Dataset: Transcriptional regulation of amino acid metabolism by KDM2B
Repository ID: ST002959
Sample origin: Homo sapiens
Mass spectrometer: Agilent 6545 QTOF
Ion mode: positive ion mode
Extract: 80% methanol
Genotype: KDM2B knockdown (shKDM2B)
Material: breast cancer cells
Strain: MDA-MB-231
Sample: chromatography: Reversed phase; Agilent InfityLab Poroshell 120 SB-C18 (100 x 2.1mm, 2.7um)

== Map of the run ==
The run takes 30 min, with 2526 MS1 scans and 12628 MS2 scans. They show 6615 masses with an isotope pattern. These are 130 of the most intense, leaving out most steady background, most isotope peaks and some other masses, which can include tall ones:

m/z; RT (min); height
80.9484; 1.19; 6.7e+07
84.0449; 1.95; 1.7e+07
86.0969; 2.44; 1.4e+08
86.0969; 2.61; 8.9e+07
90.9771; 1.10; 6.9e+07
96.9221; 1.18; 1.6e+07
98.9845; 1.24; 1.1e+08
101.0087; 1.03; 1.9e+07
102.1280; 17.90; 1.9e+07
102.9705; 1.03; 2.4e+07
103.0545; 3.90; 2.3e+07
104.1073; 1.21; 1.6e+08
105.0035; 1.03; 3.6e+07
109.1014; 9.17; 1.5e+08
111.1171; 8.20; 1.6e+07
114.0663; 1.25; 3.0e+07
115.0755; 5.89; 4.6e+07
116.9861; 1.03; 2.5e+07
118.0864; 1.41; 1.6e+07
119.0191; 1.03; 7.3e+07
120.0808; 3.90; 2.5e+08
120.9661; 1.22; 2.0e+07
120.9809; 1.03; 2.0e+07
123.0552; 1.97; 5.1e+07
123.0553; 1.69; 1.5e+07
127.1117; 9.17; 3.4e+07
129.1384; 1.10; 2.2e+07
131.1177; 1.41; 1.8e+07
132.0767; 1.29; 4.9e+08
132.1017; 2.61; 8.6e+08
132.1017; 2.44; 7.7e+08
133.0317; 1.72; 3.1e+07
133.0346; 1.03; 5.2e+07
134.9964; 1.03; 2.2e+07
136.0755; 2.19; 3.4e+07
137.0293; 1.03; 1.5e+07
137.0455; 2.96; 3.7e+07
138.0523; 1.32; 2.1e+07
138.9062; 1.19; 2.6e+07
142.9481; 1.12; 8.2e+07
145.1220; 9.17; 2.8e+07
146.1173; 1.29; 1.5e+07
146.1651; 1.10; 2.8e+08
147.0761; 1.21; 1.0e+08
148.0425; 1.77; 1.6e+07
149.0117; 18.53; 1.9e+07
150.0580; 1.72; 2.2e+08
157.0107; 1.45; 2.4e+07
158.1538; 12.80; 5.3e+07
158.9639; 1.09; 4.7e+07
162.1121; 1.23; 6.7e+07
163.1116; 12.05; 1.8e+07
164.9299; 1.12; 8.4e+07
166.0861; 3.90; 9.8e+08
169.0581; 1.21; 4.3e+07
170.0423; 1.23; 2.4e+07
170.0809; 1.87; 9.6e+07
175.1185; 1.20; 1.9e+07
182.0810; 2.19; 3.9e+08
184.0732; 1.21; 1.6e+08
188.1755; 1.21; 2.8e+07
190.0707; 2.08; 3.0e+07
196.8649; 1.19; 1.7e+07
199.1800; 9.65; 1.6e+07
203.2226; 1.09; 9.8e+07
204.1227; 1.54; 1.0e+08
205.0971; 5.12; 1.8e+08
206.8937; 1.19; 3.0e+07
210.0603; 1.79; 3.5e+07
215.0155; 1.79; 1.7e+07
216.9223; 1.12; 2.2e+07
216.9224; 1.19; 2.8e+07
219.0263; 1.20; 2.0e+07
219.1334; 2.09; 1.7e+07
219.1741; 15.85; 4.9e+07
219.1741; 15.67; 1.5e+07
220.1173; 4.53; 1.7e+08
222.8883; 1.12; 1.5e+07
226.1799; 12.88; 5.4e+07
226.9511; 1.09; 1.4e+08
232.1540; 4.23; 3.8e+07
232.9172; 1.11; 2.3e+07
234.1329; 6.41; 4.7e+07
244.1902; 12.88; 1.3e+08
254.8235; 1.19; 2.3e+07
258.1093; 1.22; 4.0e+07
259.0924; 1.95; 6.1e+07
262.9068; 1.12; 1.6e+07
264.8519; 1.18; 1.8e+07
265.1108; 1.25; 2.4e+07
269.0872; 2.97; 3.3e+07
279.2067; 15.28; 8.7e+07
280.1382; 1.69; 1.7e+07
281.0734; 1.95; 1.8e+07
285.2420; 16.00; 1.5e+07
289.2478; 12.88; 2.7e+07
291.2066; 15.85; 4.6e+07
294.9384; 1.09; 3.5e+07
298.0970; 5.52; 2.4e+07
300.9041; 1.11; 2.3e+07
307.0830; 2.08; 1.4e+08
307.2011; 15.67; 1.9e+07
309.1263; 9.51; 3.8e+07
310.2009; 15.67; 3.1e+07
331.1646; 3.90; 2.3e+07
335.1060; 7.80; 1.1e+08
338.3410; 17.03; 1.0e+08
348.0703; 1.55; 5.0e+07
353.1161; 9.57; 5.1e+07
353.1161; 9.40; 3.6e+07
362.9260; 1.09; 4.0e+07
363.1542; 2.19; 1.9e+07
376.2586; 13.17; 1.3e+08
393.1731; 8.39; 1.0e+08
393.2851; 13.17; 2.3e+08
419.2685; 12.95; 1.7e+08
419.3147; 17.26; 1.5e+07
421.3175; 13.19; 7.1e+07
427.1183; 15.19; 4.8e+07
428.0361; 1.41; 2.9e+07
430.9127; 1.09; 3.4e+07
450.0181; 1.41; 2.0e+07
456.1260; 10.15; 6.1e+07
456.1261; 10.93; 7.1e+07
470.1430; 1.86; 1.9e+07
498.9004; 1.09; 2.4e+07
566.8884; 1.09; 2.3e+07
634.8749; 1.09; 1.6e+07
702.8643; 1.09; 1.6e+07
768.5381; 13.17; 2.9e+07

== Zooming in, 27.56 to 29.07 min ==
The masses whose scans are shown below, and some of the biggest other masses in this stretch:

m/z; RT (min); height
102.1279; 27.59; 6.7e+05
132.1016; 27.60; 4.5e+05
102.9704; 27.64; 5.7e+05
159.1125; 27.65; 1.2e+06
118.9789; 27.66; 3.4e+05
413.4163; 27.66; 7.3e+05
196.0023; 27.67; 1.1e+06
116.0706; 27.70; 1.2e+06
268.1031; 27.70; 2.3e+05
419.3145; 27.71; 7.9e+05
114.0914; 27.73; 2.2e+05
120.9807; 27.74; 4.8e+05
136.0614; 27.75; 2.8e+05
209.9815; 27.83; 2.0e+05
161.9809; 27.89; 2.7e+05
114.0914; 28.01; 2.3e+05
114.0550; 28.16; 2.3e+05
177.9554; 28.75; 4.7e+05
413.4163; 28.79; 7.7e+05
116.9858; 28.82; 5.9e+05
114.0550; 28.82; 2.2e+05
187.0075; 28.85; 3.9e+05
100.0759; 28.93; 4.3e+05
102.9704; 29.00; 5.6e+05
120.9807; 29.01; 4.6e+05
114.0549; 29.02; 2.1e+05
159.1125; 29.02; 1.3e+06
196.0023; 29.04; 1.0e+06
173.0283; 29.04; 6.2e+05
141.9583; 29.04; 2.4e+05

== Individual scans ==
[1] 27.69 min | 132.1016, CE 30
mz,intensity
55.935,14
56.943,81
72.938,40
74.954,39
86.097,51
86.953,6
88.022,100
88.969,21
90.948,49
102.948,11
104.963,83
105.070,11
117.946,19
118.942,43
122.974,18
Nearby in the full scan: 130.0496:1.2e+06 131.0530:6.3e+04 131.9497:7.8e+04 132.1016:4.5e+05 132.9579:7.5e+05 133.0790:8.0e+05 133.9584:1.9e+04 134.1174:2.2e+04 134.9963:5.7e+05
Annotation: The ion is C6H14NO2+. Much of the strong signal is not assigned to this ion.

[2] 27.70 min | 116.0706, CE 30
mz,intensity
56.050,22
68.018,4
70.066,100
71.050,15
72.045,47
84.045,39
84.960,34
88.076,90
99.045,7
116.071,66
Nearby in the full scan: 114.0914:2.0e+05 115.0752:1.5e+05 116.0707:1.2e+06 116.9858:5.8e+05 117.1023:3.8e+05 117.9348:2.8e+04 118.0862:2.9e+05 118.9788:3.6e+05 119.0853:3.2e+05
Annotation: Likely formula C5H9NO2 ([M+H]+, ion C5H10NO2+). Confidence 0.77.
Annotated peaks:
  56.050: C3H6N+
  70.066: C4H8N+
  71.050: C4H7O+
  72.045: C3H6NO+
  84.045: C4H6NO+
  88.076: C4H10NO+
  99.045: C5H7O2+
  116.071: C5H10NO2+ precursor

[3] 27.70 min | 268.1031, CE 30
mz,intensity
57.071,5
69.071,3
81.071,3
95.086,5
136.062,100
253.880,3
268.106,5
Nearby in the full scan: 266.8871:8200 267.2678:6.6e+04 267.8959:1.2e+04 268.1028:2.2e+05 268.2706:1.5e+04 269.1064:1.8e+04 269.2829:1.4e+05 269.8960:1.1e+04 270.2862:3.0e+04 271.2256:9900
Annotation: [M+H]+ of C10H13N5O4; best candidate, uncertain: Adenosine, Nc1ncnc2c1ncn2C1OC(CO)C(O)C1O. Confidence 0.54.
Annotated peaks:
  57.071: C4H9+
  95.086: C7H11+
  136.062: C5H6N5+
  268.106: C10H14N5O4+ precursor
Possible structures for C10H13N5O4 [M+H]+ (probability):
  Adenosine, Nc1ncnc2c1ncn2C1OC(CO)C(O)C1O 0.54
  something else 0.46

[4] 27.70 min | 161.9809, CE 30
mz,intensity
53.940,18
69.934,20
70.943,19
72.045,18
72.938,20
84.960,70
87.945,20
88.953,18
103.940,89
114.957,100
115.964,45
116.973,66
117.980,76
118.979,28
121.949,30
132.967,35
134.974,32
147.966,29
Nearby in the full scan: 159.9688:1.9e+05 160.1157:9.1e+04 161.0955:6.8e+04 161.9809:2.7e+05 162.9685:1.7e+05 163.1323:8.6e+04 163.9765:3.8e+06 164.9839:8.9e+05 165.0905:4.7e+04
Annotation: Likely inorganic or metal-containing ion. Confidence 0.80.

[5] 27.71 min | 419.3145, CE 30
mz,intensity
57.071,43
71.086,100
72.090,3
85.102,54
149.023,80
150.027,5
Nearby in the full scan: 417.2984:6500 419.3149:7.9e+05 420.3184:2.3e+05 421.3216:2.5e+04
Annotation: Low-mass fragments fit 85.102 C6H13+, 71.086 C5H11+. No confident formula. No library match.

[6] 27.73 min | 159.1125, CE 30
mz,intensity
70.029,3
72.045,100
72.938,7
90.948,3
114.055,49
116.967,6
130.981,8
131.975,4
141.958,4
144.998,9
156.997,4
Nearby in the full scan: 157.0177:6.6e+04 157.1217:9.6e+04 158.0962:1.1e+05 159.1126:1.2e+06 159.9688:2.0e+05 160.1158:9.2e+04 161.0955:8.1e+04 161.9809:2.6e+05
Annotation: Tentatively N,N-dimethylmorpholine-4-carboxamide, CN(C)C(=O)N1CCOCC1 or a related isomer (C7H14N2O2, [M+H]+). Confidence 0.51.
Annotated peaks:
  72.045: C3H6NO+
  114.055: C5H8NO2+
Possible structures for C7H14N2O2 [M+H]+ (probability):
  N,N-dimethylmorpholine-4-carboxamide, CN(C)C(=O)N1CCOCC1 0.48
  something else 0.52

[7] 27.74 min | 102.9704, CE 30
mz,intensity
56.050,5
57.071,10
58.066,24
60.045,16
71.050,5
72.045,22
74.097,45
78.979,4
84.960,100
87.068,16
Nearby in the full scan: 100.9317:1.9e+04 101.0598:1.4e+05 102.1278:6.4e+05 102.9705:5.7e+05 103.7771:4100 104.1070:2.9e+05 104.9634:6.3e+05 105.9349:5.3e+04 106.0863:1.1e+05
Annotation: Losses from the precursor: H2O to 84.960. No confident formula. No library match.

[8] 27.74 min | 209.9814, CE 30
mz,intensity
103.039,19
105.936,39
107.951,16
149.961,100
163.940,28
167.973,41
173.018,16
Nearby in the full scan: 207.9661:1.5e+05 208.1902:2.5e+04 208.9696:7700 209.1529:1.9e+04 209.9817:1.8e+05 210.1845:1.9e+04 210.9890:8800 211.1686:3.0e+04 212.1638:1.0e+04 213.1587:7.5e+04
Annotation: Likely inorganic or metal-containing ion. Confidence 0.80.

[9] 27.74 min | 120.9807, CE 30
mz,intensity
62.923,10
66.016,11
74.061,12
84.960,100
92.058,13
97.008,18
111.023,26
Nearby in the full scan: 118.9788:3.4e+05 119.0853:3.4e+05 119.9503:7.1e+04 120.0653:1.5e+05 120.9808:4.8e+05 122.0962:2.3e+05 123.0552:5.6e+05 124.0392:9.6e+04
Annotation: Reads as calcium adduct ion (CaC2H4NONa+). A better scan would help confirm this. Confidence 0.72.

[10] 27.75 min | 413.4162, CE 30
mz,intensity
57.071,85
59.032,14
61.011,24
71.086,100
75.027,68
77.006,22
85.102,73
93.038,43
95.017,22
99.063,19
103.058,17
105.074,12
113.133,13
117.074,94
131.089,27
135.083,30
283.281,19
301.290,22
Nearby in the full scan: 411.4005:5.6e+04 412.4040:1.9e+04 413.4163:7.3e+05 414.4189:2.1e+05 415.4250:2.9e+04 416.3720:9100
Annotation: Low-mass fragments fit 113.133 C8H17+, 85.102 C6H13+. No confident formula. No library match.

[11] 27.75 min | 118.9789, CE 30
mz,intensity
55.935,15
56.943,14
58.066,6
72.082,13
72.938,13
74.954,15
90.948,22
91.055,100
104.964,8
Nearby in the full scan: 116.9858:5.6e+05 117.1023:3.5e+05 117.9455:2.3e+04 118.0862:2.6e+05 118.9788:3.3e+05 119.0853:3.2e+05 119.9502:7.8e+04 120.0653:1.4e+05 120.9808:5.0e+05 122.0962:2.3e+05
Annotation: Likely inorganic or metal-containing ion. Confidence 0.80.

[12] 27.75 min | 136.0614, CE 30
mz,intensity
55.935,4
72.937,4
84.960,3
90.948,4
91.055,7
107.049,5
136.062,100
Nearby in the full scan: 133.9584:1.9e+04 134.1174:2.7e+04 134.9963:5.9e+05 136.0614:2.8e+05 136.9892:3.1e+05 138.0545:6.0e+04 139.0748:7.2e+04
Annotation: Ion formula probably C5H6N5+. A better scan would help confirm this.

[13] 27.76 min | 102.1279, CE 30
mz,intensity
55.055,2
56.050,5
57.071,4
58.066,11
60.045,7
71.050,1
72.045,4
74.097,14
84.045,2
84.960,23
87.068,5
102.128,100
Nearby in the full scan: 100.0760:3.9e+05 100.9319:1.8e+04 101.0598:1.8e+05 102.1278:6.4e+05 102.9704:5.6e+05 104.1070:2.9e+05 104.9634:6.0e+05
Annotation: Ion formula probably C6H16N+.

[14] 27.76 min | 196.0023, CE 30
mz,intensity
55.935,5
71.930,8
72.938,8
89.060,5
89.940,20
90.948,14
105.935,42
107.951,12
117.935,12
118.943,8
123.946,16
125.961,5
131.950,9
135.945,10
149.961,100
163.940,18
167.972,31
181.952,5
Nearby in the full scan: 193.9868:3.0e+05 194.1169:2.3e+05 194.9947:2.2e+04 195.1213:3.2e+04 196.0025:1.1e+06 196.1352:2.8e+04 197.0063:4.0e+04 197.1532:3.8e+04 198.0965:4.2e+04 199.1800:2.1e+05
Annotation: Likely inorganic or metal-containing ion. Confidence 0.80.

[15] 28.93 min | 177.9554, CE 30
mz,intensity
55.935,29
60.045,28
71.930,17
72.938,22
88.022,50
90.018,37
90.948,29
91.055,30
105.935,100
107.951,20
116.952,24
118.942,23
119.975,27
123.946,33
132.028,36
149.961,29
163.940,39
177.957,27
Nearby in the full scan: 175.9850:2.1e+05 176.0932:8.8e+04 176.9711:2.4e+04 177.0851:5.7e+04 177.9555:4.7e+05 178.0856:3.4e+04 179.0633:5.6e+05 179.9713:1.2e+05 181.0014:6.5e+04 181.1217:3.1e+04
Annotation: Likely inorganic or metal-containing ion. Confidence 0.80.

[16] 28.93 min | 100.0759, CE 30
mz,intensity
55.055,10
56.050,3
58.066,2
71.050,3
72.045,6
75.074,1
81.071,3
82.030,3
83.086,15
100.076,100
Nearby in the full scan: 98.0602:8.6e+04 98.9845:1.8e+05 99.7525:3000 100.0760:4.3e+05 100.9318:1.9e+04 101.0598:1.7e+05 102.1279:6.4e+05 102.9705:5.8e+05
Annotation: Ion formula probably C5H10NO+. Confidence 0.85.
Annotated peaks:
  55.055: C4H7+
  56.050: C3H6N+
  58.066: C3H8N+
  71.050: C4H7O+
  72.045: C3H6NO+
  100.076: C5H10NO+ precursor

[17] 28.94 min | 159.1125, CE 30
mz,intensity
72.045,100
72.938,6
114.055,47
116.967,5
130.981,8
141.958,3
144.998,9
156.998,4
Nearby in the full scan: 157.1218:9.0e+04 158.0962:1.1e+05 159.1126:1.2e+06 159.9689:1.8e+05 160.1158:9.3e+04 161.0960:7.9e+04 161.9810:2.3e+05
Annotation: Tentatively N,N-dimethylmorpholine-4-carboxamide, CN(C)C(=O)N1CCOCC1 or a related isomer (C7H14N2O2, [M+H]+). Confidence 0.51.
Annotated peaks:
  72.045: C3H6NO+
  114.055: C5H8NO2+
Possible structures for C7H14N2O2 [M+H]+ (probability):
  N,N-dimethylmorpholine-4-carboxamide, CN(C)C(=O)N1CCOCC1 0.48
  something else 0.52

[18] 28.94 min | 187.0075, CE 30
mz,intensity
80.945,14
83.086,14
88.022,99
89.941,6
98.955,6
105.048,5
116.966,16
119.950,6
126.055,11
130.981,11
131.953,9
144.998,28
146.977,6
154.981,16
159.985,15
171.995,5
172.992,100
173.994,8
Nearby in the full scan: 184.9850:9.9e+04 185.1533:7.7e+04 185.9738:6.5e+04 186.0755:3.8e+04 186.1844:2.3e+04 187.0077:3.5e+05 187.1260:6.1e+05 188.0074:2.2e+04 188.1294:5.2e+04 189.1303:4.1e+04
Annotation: No confident formula. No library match. The spectrum may be mixed.

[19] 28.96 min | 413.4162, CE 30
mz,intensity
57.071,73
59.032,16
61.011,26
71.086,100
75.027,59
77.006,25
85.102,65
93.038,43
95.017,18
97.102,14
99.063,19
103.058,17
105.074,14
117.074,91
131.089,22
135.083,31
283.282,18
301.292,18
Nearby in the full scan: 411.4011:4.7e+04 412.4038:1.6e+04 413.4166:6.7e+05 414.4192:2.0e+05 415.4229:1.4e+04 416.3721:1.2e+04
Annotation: Low-mass fragments fit 97.102 C7H13+, 85.102 C6H13+, 71.086 C5H11+. No confident formula. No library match.

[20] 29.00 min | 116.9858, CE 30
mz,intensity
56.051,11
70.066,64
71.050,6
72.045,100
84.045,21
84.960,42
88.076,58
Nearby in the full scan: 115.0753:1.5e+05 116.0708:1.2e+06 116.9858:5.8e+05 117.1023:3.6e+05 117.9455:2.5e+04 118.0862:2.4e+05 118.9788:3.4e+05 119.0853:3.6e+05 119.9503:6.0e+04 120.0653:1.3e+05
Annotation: Losses from the precursor: CH4O to 84.960. No confident formula. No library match.

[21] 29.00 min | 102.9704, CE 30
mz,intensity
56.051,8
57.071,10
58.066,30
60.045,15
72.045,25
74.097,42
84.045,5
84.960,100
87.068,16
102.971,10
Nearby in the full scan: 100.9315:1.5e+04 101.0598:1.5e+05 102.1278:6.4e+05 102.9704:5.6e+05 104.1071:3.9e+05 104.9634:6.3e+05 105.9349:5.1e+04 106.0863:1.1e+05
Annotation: Losses from the precursor: H2O to 84.960. No confident formula. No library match.

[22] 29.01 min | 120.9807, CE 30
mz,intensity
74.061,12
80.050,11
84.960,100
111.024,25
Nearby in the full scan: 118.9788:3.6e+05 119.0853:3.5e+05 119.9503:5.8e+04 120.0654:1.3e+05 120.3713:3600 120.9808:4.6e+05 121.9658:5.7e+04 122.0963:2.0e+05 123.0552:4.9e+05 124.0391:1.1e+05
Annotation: Likely inorganic or metal-containing ion. A better scan would help confirm this. Confidence 0.78.

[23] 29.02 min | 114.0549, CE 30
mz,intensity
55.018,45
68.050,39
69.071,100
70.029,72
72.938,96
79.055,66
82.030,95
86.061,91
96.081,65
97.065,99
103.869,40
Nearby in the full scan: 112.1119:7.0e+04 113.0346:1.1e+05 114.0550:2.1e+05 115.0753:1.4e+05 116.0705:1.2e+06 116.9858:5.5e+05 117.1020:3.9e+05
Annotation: Ion formula probably C5H8NO2+.

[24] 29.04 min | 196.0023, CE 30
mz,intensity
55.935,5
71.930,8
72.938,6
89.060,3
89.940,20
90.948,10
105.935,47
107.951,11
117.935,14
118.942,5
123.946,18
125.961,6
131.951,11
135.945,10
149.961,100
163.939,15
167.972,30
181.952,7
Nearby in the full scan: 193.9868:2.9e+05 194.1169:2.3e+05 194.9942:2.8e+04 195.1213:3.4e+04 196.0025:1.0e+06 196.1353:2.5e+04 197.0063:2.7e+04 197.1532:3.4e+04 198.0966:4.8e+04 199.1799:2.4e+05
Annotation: Likely inorganic or metal-containing ion. Confidence 0.80.

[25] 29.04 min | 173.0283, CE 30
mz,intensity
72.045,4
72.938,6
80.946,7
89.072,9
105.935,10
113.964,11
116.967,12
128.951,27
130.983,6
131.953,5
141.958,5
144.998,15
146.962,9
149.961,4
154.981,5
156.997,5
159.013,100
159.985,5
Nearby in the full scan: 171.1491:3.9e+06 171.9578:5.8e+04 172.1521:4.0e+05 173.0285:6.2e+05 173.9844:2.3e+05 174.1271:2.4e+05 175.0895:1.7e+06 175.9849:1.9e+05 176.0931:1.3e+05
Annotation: Likely inorganic or metal-containing ion. Confidence 0.80.

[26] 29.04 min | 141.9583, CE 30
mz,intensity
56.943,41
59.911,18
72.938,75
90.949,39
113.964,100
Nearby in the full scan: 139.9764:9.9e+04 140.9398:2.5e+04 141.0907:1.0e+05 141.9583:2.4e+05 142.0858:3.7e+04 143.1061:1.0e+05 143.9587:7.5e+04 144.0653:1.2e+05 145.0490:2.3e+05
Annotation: Likely inorganic or metal-containing ion. Confidence 0.65.

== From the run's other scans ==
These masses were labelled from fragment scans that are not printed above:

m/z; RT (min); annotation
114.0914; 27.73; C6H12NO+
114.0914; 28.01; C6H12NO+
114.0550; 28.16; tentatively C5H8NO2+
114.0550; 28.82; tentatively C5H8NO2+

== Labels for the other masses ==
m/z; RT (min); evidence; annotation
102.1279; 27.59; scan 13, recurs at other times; tentatively C6H16N+ (perhaps background, or a peak's tail)
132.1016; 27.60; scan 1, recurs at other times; probably C6H14NO2+ (the spectrum may be mixed) (perhaps background, or a peak's tail)
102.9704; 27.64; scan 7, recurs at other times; unknown (perhaps background, or a peak's tail)
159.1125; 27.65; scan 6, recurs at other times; tentatively N,N-dimethylmorpholine-4-carboxamide or an isomer, C7H14N2O2 [M+H]+ (perhaps background, or a peak's tail)
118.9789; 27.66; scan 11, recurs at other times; probably an inorganic or metal-containing ion (perhaps background, or a peak's tail)
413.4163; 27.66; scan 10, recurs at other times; unknown (perhaps background, or a peak's tail)
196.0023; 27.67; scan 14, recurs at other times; probably an inorganic or metal-containing ion (perhaps background, or a peak's tail)
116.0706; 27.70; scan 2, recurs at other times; probably C5H9NO2 [M+H]+ (perhaps background, or a peak's tail)
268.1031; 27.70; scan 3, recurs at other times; tentatively Adenosine, C10H13N5O4 [M+H]+ (perhaps background, or a peak's tail)
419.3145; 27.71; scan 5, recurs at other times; unknown (perhaps background, or a peak's tail)
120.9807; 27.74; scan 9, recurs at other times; probably a calcium adduct ion (perhaps background, or a peak's tail)
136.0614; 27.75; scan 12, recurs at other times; tentatively C5H6N5+ (perhaps background, or a peak's tail)
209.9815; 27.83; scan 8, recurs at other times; probably an inorganic or metal-containing ion (perhaps background, or a peak's tail)
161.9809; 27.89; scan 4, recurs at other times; probably an inorganic or metal-containing ion (perhaps background, or a peak's tail)
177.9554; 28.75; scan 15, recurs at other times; probably an inorganic or metal-containing ion (perhaps background, or a peak's tail)
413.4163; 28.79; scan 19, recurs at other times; unknown (perhaps background, or a peak's tail)
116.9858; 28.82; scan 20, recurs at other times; unknown (perhaps background, or a peak's tail)
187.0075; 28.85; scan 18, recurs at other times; unknown (perhaps background, or a peak's tail)
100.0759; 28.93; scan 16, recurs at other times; tentatively C5H10NO+ (perhaps background, or a peak's tail)
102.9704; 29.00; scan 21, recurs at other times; unknown (perhaps background, or a peak's tail)
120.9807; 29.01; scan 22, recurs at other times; probably an inorganic or metal-containing ion (perhaps background, or a peak's tail)
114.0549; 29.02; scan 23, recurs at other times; tentatively C5H8NO2+ (perhaps background, or a peak's tail)
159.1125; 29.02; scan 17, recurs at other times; tentatively N,N-dimethylmorpholine-4-carboxamide or an isomer, C7H14N2O2 [M+H]+ (perhaps background, or a peak's tail)
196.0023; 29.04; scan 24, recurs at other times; probably an inorganic or metal-containing ion (perhaps background, or a peak's tail)
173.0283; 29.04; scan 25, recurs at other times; probably an inorganic or metal-containing ion (perhaps background, or a peak's tail)
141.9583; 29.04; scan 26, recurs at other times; probably an inorganic or metal-containing ion (perhaps background, or a peak's tail)